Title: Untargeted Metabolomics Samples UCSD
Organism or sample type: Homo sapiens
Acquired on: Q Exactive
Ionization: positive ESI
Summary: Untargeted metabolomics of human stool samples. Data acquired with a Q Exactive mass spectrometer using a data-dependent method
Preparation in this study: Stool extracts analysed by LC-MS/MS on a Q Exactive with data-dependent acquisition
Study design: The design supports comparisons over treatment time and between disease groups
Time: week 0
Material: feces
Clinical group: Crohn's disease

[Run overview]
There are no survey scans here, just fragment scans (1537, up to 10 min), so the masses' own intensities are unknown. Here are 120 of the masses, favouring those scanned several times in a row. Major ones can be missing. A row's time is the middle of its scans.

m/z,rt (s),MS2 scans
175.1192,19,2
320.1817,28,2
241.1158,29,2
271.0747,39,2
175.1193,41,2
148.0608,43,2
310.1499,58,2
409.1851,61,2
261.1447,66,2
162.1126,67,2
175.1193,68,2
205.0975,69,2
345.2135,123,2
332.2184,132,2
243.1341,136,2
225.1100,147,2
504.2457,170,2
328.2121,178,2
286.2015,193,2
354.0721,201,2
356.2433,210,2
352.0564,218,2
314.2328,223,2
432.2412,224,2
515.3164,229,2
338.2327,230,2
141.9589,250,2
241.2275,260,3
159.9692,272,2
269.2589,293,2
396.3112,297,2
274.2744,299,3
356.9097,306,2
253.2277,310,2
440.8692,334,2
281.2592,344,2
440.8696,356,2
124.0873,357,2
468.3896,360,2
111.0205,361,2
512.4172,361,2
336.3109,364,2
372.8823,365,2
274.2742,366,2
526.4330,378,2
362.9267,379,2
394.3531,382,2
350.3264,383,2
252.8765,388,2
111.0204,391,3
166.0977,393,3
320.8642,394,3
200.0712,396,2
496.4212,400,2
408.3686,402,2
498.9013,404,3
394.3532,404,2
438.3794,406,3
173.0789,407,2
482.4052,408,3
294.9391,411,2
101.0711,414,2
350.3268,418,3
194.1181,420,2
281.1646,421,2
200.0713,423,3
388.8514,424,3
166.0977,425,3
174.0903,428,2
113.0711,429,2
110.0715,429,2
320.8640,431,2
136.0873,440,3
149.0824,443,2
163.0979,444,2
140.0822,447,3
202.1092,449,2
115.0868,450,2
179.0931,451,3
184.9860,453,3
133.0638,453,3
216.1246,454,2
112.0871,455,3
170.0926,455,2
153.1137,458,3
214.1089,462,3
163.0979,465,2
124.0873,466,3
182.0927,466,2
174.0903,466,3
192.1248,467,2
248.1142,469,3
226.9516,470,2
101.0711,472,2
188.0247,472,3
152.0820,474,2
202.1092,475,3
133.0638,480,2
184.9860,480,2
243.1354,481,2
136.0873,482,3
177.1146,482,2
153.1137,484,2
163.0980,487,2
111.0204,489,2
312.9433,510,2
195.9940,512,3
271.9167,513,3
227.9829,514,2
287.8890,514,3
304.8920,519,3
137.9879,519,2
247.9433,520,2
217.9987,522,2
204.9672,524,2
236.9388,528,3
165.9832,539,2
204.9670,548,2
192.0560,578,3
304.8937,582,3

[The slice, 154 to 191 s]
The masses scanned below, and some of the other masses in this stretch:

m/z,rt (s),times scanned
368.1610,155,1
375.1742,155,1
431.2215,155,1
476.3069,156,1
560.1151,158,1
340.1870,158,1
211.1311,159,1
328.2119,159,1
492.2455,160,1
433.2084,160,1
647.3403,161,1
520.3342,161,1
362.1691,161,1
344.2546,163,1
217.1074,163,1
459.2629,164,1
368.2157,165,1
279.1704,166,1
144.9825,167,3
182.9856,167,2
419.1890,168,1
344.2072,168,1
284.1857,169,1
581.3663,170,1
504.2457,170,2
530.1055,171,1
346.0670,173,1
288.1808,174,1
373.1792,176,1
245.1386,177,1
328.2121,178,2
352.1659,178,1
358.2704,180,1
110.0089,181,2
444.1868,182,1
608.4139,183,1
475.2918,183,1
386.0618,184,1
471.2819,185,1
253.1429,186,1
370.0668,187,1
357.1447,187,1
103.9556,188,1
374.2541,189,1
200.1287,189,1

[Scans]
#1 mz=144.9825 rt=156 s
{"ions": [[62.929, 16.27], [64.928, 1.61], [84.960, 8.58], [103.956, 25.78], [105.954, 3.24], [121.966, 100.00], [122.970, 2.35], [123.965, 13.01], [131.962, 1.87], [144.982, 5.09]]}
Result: Likely inorganic or metal-containing ion. (p = 0.80)

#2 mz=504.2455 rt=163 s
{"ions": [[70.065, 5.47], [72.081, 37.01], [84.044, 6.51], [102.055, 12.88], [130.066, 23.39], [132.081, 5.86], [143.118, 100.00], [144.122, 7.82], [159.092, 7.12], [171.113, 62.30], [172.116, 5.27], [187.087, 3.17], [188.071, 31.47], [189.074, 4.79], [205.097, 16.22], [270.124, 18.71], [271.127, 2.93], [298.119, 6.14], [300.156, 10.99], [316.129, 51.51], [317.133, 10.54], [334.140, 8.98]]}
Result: C24H34N5O7+; most likely C24H33N5O7 as [M+H]+. No structure assigned. (p = 0.99). Class: Polypeptides.
Structure candidates for C24H33N5O7 [M+H]+, most likely first:
  CC(C)CC(NC(=O)CN)C(=O)NC(CCC(=O)O)C(=O)NC(Cc1c[nH]c2ccccc12)C(=O)O (in silico) (6%)
  CCC(C)C(NC(=O)CN)C(=O)NC(CCC(=O)O)C(=O)NC(Cc1c[nH]c2ccccc12)C(=O)O (in silico) (4%)
  other (90%)
Peak formulas, by exact mass:
  m/z 70.065 C4H8N+
  m/z 72.081 C4H10N+
  m/z 84.044 C4H6NO+
  m/z 102.055 C4H8NO2+
  m/z 130.066 C9H8N+
  m/z 132.081 C9H10N+
  m/z 143.118 C7H15N2O+
  m/z 159.092 C10H11N2+
  m/z 171.113 C8H15N2O2+
  m/z 188.071 C11H10NO2+
  m/z 205.097 C11H13N2O2+
  m/z 270.124 C15H16N3O2+
  m/z 298.119 C16H16N3O3+
  m/z 300.156 C13H22N3O5+
  m/z 316.129 C16H18N3O4+
  m/z 334.140 C16H20N3O5+

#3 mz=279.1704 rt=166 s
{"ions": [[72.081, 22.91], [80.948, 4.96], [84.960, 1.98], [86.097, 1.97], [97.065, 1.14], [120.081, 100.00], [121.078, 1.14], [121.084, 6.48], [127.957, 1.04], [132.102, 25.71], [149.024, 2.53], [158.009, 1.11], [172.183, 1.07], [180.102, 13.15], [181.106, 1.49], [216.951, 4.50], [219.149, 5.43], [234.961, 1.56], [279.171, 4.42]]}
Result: C15H23N2O3+; most likely C15H22N2O3 as [M+H]+. No structure assigned. (p = 0.98).
Structure candidates for C15H22N2O3 [M+H]+, most likely first:
  COC(=O)C(Cc1ccccc1)NC(=O)C(N)C(C)C (20%)
  other (80%)
Peak formulas, by exact mass:
  m/z 72.081 C4H10N+
  m/z 120.081 C8H10N+
  m/z 132.102 C6H14NO2+
  m/z 180.102 C10H14NO2+ (loss of C5H9NO)
  m/z 219.149 C13H19N2O+ (loss of C2H4O2)
  m/z 279.171 C15H23N2O3+ (precursor)

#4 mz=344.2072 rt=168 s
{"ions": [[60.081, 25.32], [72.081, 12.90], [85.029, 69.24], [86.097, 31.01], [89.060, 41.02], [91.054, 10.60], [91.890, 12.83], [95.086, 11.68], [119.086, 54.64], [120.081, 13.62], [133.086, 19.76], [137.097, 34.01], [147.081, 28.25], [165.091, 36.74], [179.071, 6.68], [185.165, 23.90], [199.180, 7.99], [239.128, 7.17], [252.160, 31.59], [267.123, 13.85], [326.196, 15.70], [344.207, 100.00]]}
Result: [M+H]+ of CAR 10:2;O2, C17H29NO6 (rule-based lipid annotation).
Peak formulas, by exact mass:
  m/z 60.081 C3H10N+
  m/z 72.081 C4H10N+
  m/z 85.029 C4H5O2+
  m/z 86.097 C5H12N+
  m/z 89.060 C4H9O2+
  m/z 91.054 C7H7+
  m/z 95.086 C7H11+
  m/z 119.086 C9H11+
  m/z 120.081 C8H10N+
  m/z 133.086 C6H13O3+
  m/z 137.097 C9H13O+
  m/z 147.081 C10H11O+
  m/z 165.091 C10H13O2+
  m/z 179.071 C10H11O3+
  m/z 239.128 C13H19O4+
  m/z 252.160 C14H22NO3+ (loss of C3H8O3)
  m/z 267.123 C14H19O5+
  m/z 326.196 C17H28NO5+ (loss of H2O)
  m/z 344.207 C17H30NO6+ (precursor)

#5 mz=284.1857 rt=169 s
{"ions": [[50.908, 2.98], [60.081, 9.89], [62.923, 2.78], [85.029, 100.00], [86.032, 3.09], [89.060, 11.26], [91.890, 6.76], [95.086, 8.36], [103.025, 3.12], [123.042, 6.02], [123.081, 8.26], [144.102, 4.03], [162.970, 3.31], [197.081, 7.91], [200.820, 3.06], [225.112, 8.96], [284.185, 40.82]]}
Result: [M+H]+ of CAR 8:2, C15H25NO4 (rule-based lipid annotation).
Peak formulas, by exact mass:
  m/z 60.081 C3H10N+
  m/z 85.029 C4H5O2+
  m/z 95.086 C7H11+
  m/z 123.081 C8H11O+
  m/z 144.102 C7H14NO2+
  m/z 197.081 C10H13O4+ (loss of C5H13N)
  m/z 225.112 C12H17O4+ (loss of C3H9N)
  m/z 284.185 C15H26NO4+ (precursor)

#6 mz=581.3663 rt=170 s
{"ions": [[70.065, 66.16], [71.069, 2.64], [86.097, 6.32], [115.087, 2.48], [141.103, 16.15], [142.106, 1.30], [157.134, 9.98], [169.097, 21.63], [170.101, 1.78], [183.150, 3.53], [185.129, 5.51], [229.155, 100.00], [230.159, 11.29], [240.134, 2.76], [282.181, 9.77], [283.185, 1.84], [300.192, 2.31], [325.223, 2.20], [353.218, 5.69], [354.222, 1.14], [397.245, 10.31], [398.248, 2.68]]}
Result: C28H49N6O7+; most likely C28H48N6O7 as [M+H]+. No structure assigned. (p = 0.99). Class: Polypeptides.
Peak formulas, by exact mass:
  m/z 70.065 C4H8N+
  m/z 86.097 C5H12N+
  m/z 141.103 C7H13N2O+
  m/z 157.134 C8H17N2O+
  m/z 169.097 C8H13N2O2+
  m/z 185.129 C9H17N2O2+
  m/z 229.155 C11H21N2O3+
  m/z 282.181 C14H24N3O3+
  m/z 353.218 C17H29N4O4+
  m/z 397.245 C19H33N4O5+

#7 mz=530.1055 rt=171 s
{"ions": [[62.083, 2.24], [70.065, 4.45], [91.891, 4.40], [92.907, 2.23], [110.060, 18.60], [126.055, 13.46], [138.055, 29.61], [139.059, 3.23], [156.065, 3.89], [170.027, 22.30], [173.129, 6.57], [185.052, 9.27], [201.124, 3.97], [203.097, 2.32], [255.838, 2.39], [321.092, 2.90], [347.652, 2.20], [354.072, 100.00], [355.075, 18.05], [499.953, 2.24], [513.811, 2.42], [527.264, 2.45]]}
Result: Low-mass fragments fit 173.129 C8H17N2O2+, 138.055 C7H8NO2+, 126.055 C6H8NO2+, 110.060 C6H8NO+.

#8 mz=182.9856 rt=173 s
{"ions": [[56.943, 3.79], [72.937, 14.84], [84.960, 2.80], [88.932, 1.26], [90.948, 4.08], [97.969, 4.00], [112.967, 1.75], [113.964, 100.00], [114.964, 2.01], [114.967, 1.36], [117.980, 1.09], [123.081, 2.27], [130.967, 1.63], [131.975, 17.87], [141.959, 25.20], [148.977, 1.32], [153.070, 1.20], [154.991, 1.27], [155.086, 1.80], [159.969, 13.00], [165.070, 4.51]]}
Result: Likely inorganic or metal-containing ion. (p = 0.80)

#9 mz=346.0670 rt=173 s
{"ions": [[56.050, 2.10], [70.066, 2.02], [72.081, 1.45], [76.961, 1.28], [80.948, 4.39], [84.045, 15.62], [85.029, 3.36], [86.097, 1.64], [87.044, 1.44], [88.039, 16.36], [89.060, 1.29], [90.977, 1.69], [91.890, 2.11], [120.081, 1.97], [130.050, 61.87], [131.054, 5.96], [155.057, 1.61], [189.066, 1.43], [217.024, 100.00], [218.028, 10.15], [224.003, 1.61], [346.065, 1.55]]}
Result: Losses from the precursor: C5H7NO3 to 217.024. Candidate ion formulas, none certain: C15H12N3O7+, score 0.67. If right, neutral C15H11N3O7, [M+H]+. Assuming C15H12N3O7+: assigned product ions: 88.039 C3H6NO2+, 84.045 C4H6NO+.

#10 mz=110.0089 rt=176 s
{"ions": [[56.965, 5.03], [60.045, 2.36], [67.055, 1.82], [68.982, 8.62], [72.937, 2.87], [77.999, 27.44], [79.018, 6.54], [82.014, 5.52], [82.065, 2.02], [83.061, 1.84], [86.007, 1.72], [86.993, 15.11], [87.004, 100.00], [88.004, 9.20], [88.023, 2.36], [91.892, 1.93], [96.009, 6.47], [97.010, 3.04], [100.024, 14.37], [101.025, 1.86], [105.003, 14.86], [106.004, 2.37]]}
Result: Probably not a sample metabolite as such: magnesium adduct ion, MgC3H4NO2+. (p = 0.94)

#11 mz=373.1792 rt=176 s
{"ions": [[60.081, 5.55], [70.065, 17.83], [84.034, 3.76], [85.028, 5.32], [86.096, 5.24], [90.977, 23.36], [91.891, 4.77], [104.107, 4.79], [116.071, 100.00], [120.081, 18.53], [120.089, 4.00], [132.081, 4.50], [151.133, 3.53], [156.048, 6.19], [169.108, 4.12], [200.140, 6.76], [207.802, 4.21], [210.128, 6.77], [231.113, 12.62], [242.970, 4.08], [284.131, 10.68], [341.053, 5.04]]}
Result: Low-mass fragments fit 120.081 C8H10N+, 116.071 C5H10NO2+, 86.096 C5H12N+, 85.028 C4H5O2+, 70.065 C4H8N+, 60.081 C3H10N+. Often a marker: 120.081 (phenylalanine immonium), 70.065 (proline immonium); isomers are possible.

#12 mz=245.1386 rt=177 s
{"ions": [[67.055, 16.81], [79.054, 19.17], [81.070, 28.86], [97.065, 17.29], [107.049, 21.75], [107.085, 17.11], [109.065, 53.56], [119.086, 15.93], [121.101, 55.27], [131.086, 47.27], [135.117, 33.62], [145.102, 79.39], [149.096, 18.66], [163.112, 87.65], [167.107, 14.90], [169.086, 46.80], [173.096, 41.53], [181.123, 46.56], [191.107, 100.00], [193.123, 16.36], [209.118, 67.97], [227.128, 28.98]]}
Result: Formula C12H20O5 ([M+H]+), rings plus double bonds: 3. No structure assigned.
Peak formulas, by exact mass:
  m/z 67.055 C5H7+
  m/z 79.054 C6H7+
  m/z 81.070 C6H9+
  m/z 97.065 C6H9O+
  m/z 107.049 C7H7O+
  m/z 107.085 C8H11+
  m/z 109.065 C7H9O+
  m/z 119.086 C9H11+
  m/z 121.101 C9H13+
  m/z 131.086 C10H11+
  m/z 135.117 C10H15+
  m/z 145.102 C11H13+
  m/z 149.096 C10H13O+
  m/z 163.112 C11H15O+
  m/z 167.107 C10H15O2+ (loss of C2H6O3)
  m/z 169.086 C9H13O3+ (loss of C3H8O2)
  m/z 173.096 C12H13O+
  m/z 181.123 C11H17O2+ (loss of CH2O2 + H2O)
  m/z 191.107 C12H15O2+ (loss of 3 H2O)
  m/z 209.118 C12H17O3+ (loss of 2 H2O)
  m/z 227.128 C12H19O4+ (loss of H2O)

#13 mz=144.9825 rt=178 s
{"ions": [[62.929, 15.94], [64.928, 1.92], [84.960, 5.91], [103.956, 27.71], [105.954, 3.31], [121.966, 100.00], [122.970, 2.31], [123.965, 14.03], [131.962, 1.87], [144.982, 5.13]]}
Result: Likely inorganic or metal-containing ion. (p = 0.80)

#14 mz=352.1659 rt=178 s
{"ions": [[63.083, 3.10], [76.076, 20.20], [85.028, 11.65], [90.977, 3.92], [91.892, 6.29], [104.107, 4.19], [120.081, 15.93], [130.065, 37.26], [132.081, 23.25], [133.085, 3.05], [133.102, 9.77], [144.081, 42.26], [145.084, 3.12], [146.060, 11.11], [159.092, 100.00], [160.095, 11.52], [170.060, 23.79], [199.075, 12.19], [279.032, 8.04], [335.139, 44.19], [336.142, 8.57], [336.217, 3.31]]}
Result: Tentative: Trp-Phe (C20H21N3O3, [M+H]+), NC(Cc1c[nH]c2ccccc12)C(=O)NC(Cc1ccccc1)C(=O)O, or a close isomer. Belongs to Organic acids and derivatives / Carboxylic acids and derivatives.
Peak formulas, by exact mass:
  m/z 120.081 C8H10N+
  m/z 130.065 C9H8N+
  m/z 132.081 C9H10N+
  m/z 144.081 C10H10N+
  m/z 146.060 C9H8NO+
  m/z 159.092 C10H11N2+
  m/z 170.060 C11H8NO+
  m/z 335.139 C20H19N2O3+ (loss of NH3)

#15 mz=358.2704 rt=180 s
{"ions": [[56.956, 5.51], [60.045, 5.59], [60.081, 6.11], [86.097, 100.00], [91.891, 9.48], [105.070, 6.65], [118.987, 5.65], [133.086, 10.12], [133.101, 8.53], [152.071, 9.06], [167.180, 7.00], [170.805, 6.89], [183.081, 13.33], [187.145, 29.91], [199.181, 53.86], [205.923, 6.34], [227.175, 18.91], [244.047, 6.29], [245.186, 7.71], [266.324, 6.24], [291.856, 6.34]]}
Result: C18H36N3O4+; most likely C18H35N3O4 as [M+H]+. No structure assigned. (p = 0.92).
Structure candidates for C18H35N3O4 [M+H]+, most likely first:
  Leu-leu-leu, CC(C)CC(N)C(=O)NC(CC(C)C)C(=O)NC(CC(C)C)C(=O)O (16%)
  other (84%)
Peak formulas, by exact mass:
  m/z 60.045 C2H6NO+
  m/z 60.081 C3H10N+
  m/z 86.097 C5H12N+
  m/z 105.070 C8H9+
  m/z 133.101 C10H13+
  m/z 152.071 C8H10NO2+
  m/z 167.180 C12H23+
  m/z 183.081 C13H11O+
  m/z 187.145 C9H19N2O2+
  m/z 199.181 C11H23N2O+
  m/z 227.175 C12H23N2O2+
  m/z 245.186 C12H25N2O3+

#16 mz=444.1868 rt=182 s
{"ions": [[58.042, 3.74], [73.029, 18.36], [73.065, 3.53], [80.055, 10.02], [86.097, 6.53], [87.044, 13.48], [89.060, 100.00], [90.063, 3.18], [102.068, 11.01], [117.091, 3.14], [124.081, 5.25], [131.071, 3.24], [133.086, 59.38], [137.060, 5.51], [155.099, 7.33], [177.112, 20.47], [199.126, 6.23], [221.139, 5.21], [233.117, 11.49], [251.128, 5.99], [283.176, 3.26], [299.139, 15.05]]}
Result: Tentative composition C20H30NO10+. This spectrum alone may not be enough to confirm it. (p = 0.64).
Peak formulas, by exact mass:
  m/z 73.029 C3H5O2+
  m/z 87.044 C4H7O2+
  m/z 89.060 C4H9O2+
  m/z 133.086 C6H13O3+
  m/z 137.060 C8H9O2+
  m/z 177.112 C8H17O4+
  m/z 221.139 C10H21O5+
  m/z 233.117 C14H17O3+
  m/z 251.128 C14H19O4+

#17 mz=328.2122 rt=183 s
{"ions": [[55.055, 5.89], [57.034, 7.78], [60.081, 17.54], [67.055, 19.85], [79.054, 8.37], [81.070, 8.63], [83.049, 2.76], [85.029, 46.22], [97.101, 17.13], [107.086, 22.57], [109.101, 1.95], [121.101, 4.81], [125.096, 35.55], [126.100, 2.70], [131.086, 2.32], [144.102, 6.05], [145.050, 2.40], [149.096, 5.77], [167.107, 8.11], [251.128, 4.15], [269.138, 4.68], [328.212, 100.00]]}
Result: [M+H]+ of CAR 10:2;O, C17H29NO5 (rule-based lipid annotation).
Peak formulas, by exact mass:
  m/z 55.055 C4H7+
  m/z 57.034 C3H5O+
  m/z 60.081 C3H10N+
  m/z 67.055 C5H7+
  m/z 79.054 C6H7+
  m/z 81.070 C6H9+
  m/z 83.049 C5H7O+
  m/z 85.029 C4H5O2+
  m/z 97.101 C7H13+
  m/z 107.086 C8H11+
  m/z 109.101 C8H13+
  m/z 121.101 C9H13+
  m/z 125.096 C8H13O+
  m/z 131.086 C10H11+
  m/z 144.102 C7H14NO2+
  m/z 145.050 C6H9O4+
  m/z 149.096 C10H13O+
  m/z 167.107 C10H15O2+
  m/z 251.128 C14H19O4+
  m/z 269.138 C14H21O5+ (loss of C3H9N)
  m/z 328.212 C17H30NO5+ (precursor)

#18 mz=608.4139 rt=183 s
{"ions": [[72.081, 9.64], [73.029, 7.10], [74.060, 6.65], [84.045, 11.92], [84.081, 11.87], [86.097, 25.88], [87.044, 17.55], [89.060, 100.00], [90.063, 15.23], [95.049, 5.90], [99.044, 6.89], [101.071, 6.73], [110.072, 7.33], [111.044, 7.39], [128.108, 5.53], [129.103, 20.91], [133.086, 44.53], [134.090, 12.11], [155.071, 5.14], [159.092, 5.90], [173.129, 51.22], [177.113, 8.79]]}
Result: Tentative composition C34H58NO8+. This spectrum alone may not be enough to confirm it. (p = 0.64).
Peak formulas, by exact mass:
  m/z 72.081 C4H10N+
  m/z 73.029 C3H5O2+
  m/z 74.060 C3H8NO+
  m/z 84.045 C4H6NO+
  m/z 84.081 C5H10N+
  m/z 86.097 C5H12N+
  m/z 87.044 C4H7O2+
  m/z 95.049 C6H7O+
  m/z 99.044 C5H7O2+
  m/z 111.044 C6H7O2+
  m/z 128.108 C7H14NO+
  m/z 155.071 C8H11O3+

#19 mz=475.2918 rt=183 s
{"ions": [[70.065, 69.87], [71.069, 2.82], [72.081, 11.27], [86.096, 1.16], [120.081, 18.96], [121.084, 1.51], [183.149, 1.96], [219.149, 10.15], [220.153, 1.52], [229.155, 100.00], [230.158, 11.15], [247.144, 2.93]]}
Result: The ion is C25H39N4O5+. (p = 1.00). Class: Polypeptides.
Peak formulas, by exact mass:
  m/z 70.065 C4H8N+
  m/z 72.081 C4H10N+
  m/z 120.081 C8H10N+
  m/z 219.149 C13H19N2O+
  m/z 229.155 C11H21N2O3+

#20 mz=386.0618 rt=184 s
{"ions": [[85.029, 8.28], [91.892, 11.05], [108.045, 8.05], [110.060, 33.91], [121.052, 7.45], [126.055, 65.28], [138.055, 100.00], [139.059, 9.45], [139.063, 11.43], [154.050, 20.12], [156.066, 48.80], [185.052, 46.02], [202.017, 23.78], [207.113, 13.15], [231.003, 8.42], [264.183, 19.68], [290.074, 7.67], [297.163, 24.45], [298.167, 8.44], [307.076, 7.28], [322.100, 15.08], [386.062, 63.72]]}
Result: C15H14F2N3O5S+; most likely C15H13F2N3O5S as [M+H]+. No structure assigned. (p = 0.92). Class: Benzimidazoles.
Structure candidates for C15H13F2N3O5S [M+H]+, most likely first:
  COc1c(CS(=O)(=O)c2nc3ccc(OC(F)F)cc3[nH]2)[nH]ccc1=O (in silico) (18%)
  other (82%)
Peak formulas, by exact mass:
  m/z 85.029 C4H5O2+
  m/z 108.045 C6H6NO+
  m/z 110.060 C6H8NO+
  m/z 126.055 C6H8NO2+
  m/z 138.055 C7H8NO2+
  m/z 185.052 C8H7F2N2O+
  m/z 290.074 C14H10F2N3O2+ (loss of CH4O3S)
  m/z 322.100 C15H14F2N3O3+ (loss of O2S)
  m/z 386.062 C15H14F2N3O5S+ (precursor)

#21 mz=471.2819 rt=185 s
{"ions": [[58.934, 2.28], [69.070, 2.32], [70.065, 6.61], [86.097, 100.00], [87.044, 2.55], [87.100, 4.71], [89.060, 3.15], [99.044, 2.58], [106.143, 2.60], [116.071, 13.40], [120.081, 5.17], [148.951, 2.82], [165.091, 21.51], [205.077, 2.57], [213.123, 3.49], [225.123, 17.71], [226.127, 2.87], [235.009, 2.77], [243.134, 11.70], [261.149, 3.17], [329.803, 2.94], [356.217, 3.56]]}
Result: C22H39N4O7+; most likely C22H38N4O7 as [M+H]+. No structure assigned. (p = 0.93).
Peak formulas, by exact mass:
  m/z 70.065 C4H8N+
  m/z 86.097 C5H12N+
  m/z 116.071 C5H10NO2+
  m/z 120.081 C8H10N+
  m/z 165.091 C10H13O2+
  m/z 225.123 C11H17N2O3+
  m/z 243.134 C11H19N2O4+

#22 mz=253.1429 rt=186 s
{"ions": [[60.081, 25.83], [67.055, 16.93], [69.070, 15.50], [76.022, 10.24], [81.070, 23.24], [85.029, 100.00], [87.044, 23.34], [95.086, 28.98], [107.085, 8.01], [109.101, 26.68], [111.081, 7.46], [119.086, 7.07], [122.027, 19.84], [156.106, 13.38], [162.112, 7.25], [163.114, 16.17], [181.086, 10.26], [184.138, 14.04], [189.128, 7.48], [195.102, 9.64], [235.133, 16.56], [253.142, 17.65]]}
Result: C14H21O4+; most likely C14H20O4 as [M+H]+. No structure assigned. This scan alone may not settle the call. (p = 0.74).
Peak formulas, by exact mass:
  m/z 67.055 C5H7+
  m/z 69.070 C5H9+
  m/z 81.070 C6H9+
  m/z 85.029 C4H5O2+
  m/z 87.044 C4H7O2+
  m/z 95.086 C7H11+
  m/z 107.085 C8H11+
  m/z 109.101 C8H13+
  m/z 111.081 C7H11O+
  m/z 119.086 C9H11+
  m/z 181.086 C10H13O3+ (loss of C4H8O)
  m/z 189.128 C13H17O+ (loss of CH2O2 + H2O)
  m/z 195.102 C11H15O3+ (loss of C3H6O)
  m/z 235.133 C14H19O3+ (loss of H2O)
  m/z 253.142 C14H21O4+ (precursor)

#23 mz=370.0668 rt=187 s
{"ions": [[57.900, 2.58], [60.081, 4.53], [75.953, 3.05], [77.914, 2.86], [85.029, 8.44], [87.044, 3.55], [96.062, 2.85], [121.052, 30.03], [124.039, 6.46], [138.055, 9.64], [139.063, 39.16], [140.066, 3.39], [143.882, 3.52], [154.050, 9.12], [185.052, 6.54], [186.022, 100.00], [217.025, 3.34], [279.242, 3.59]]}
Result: [M+H]+ of C15H13F2N3O4S; best candidate, uncertain: COc1c(CS(=O)c2nc3ccc(OC(F)F)cc3[nH]2)[nH]ccc1=O. (p = 0.60). Class: Benzimidazoles.
Structure candidates for C15H13F2N3O4S [M+H]+, most likely first:
  COc1c(CS(=O)c2nc3ccc(OC(F)F)cc3[nH]2)[nH]ccc1=O (60%)
  COc1ccnc(CS(=O)c2nc3ccc(OC(F)F)cc3[nH]2)c1O (in silico) (4%)
  other (36%)
Peak formulas, by exact mass:
  m/z 60.081 C3H10N+
  m/z 85.029 C4H5O2+
  m/z 121.052 C7H7NO+•
  m/z 124.039 C6H6NO2+
  m/z 138.055 C7H8NO2+
  m/z 185.052 C8H7F2N2O+
  m/z 186.022 C7H8NO3S+

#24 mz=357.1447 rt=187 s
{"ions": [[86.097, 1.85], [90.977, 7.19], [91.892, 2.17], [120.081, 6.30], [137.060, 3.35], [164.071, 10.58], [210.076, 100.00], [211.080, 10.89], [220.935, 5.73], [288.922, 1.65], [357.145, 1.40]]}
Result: Tentative composition C19H21N2O5+. (p = 0.71).
Structure candidates for C19H20N2O5 [M+H]+, most likely first:
  COc1ccc2c(C(=O)c3cc(OC)c(OC)c(OC)c3N)c[nH]c2c1 (22%)
  COc1cc(C(=O)c2c[nH]c3cccc(OC)c23)c(N)c(OC)c1OC (15%)
  COc1cc(C(=O)c2c[nH]c3c(OC)cccc23)c(N)c(OC)c1OC (9%)
  COc1ccc2[nH]cc(C(=O)c3cc(OC)c(OC)c(OC)c3N)c2c1 (7%)
  other (47%)
Peak formulas, by exact mass:
  m/z 120.081 C8H10N+
  m/z 164.071 C9H10NO2+
  m/z 210.076 C10H12NO4+
  m/z 357.145 C19H21N2O5+ (precursor)

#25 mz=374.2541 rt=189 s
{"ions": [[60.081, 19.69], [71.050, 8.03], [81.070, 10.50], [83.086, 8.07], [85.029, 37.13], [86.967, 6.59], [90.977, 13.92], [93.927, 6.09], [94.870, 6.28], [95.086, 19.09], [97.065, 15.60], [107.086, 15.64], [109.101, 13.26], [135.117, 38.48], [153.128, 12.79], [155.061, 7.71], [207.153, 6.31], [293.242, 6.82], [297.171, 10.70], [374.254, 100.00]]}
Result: CAR 12:1;O2, C19H35NO6, [M+H]+; acylcarnitine by its class-specific fragments.
Peak formulas, by exact mass:
  m/z 60.081 C3H10N+
  m/z 71.050 C4H7O+
  m/z 81.070 C6H9+
  m/z 83.086 C6H11+
  m/z 85.029 C4H5O2+
  m/z 95.086 C7H11+
  m/z 97.065 C6H9O+
  m/z 107.086 C8H11+
  m/z 109.101 C8H13+
  m/z 135.117 C10H15+
  m/z 153.128 C10H17O+
  m/z 297.171 C16H25O5+
  m/z 374.254 C19H36NO6+ (precursor)

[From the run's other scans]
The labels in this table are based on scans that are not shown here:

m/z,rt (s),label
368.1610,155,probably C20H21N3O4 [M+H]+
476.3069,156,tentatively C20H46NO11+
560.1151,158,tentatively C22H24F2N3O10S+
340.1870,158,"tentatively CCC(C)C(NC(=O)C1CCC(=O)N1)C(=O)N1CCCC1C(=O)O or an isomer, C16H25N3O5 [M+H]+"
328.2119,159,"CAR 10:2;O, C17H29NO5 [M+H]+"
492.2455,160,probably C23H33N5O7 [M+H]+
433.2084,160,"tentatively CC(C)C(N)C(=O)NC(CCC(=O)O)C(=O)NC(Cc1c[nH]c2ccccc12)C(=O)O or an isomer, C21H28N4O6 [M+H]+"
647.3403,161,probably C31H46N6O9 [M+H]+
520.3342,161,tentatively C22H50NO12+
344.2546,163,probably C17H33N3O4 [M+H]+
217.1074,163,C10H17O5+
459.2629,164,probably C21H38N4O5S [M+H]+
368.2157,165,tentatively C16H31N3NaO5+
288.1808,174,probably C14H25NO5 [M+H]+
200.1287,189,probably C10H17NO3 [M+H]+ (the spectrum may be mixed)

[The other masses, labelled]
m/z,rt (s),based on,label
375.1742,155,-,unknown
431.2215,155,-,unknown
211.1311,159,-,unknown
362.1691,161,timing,probably [M+Na]+ of the molecule that gives 340.1870 (tentatively CCC(C)C(NC(=O)C1CCC(=O)N1)C(=O)N1CCCC1C(=O)O or an isomer)
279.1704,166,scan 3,probably C15H22N2O3 [M+H]+
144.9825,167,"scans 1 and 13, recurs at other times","probably an inorganic or metal-containing ion (perhaps background, or a peak's tail)"
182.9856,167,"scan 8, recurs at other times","probably an inorganic or metal-containing ion (perhaps background, or a peak's tail)"
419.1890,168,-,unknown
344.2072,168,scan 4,"CAR 10:2;O2, C17H29NO6 [M+H]+"
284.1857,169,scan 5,"CAR 8:2, C15H25NO4 [M+H]+"
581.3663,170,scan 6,probably C28H48N6O7 [M+H]+
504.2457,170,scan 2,probably C24H33N5O7 [M+H]+
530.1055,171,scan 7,unknown
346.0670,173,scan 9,unknown
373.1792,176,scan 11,unknown
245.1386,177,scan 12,probably C12H20O5 [M+H]+
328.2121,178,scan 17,"CAR 10:2;O, C17H29NO5 [M+H]+"
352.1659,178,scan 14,"tentatively Trp-Phe or an isomer, C20H21N3O3 [M+H]+"
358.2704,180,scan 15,probably C18H35N3O4 [M+H]+
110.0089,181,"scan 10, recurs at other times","probably a magnesium adduct ion (perhaps background, or a peak's tail)"
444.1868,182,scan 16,tentatively C20H30NO10+
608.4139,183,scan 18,tentatively C34H58NO8+
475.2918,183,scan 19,C25H39N4O5+
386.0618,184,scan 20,probably C15H13F2N3O5S [M+H]+
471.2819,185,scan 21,probably C22H38N4O7 [M+H]+
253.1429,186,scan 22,probably C14H20O4 [M+H]+
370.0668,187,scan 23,"tentatively COc1c(CS(=O)c2nc3ccc(OC(F)F)cc3[nH]2)[nH]ccc1=O, C15H13F2N3O4S [M+H]+"
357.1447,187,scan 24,tentatively C19H21N2O5+
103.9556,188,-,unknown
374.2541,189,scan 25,"CAR 12:1;O2, C19H35NO6 [M+H]+"

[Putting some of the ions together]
- At 158 s, 2 masses probably come from one molecule, tentatively CCC(C)C(NC(=O)C1CCC(=O)N1)C(=O)N1CCCC1C(=O)O or an isomer (C16H25N3O5): 340.1870 [M+H]+ and 362.1691 [M+Na]+.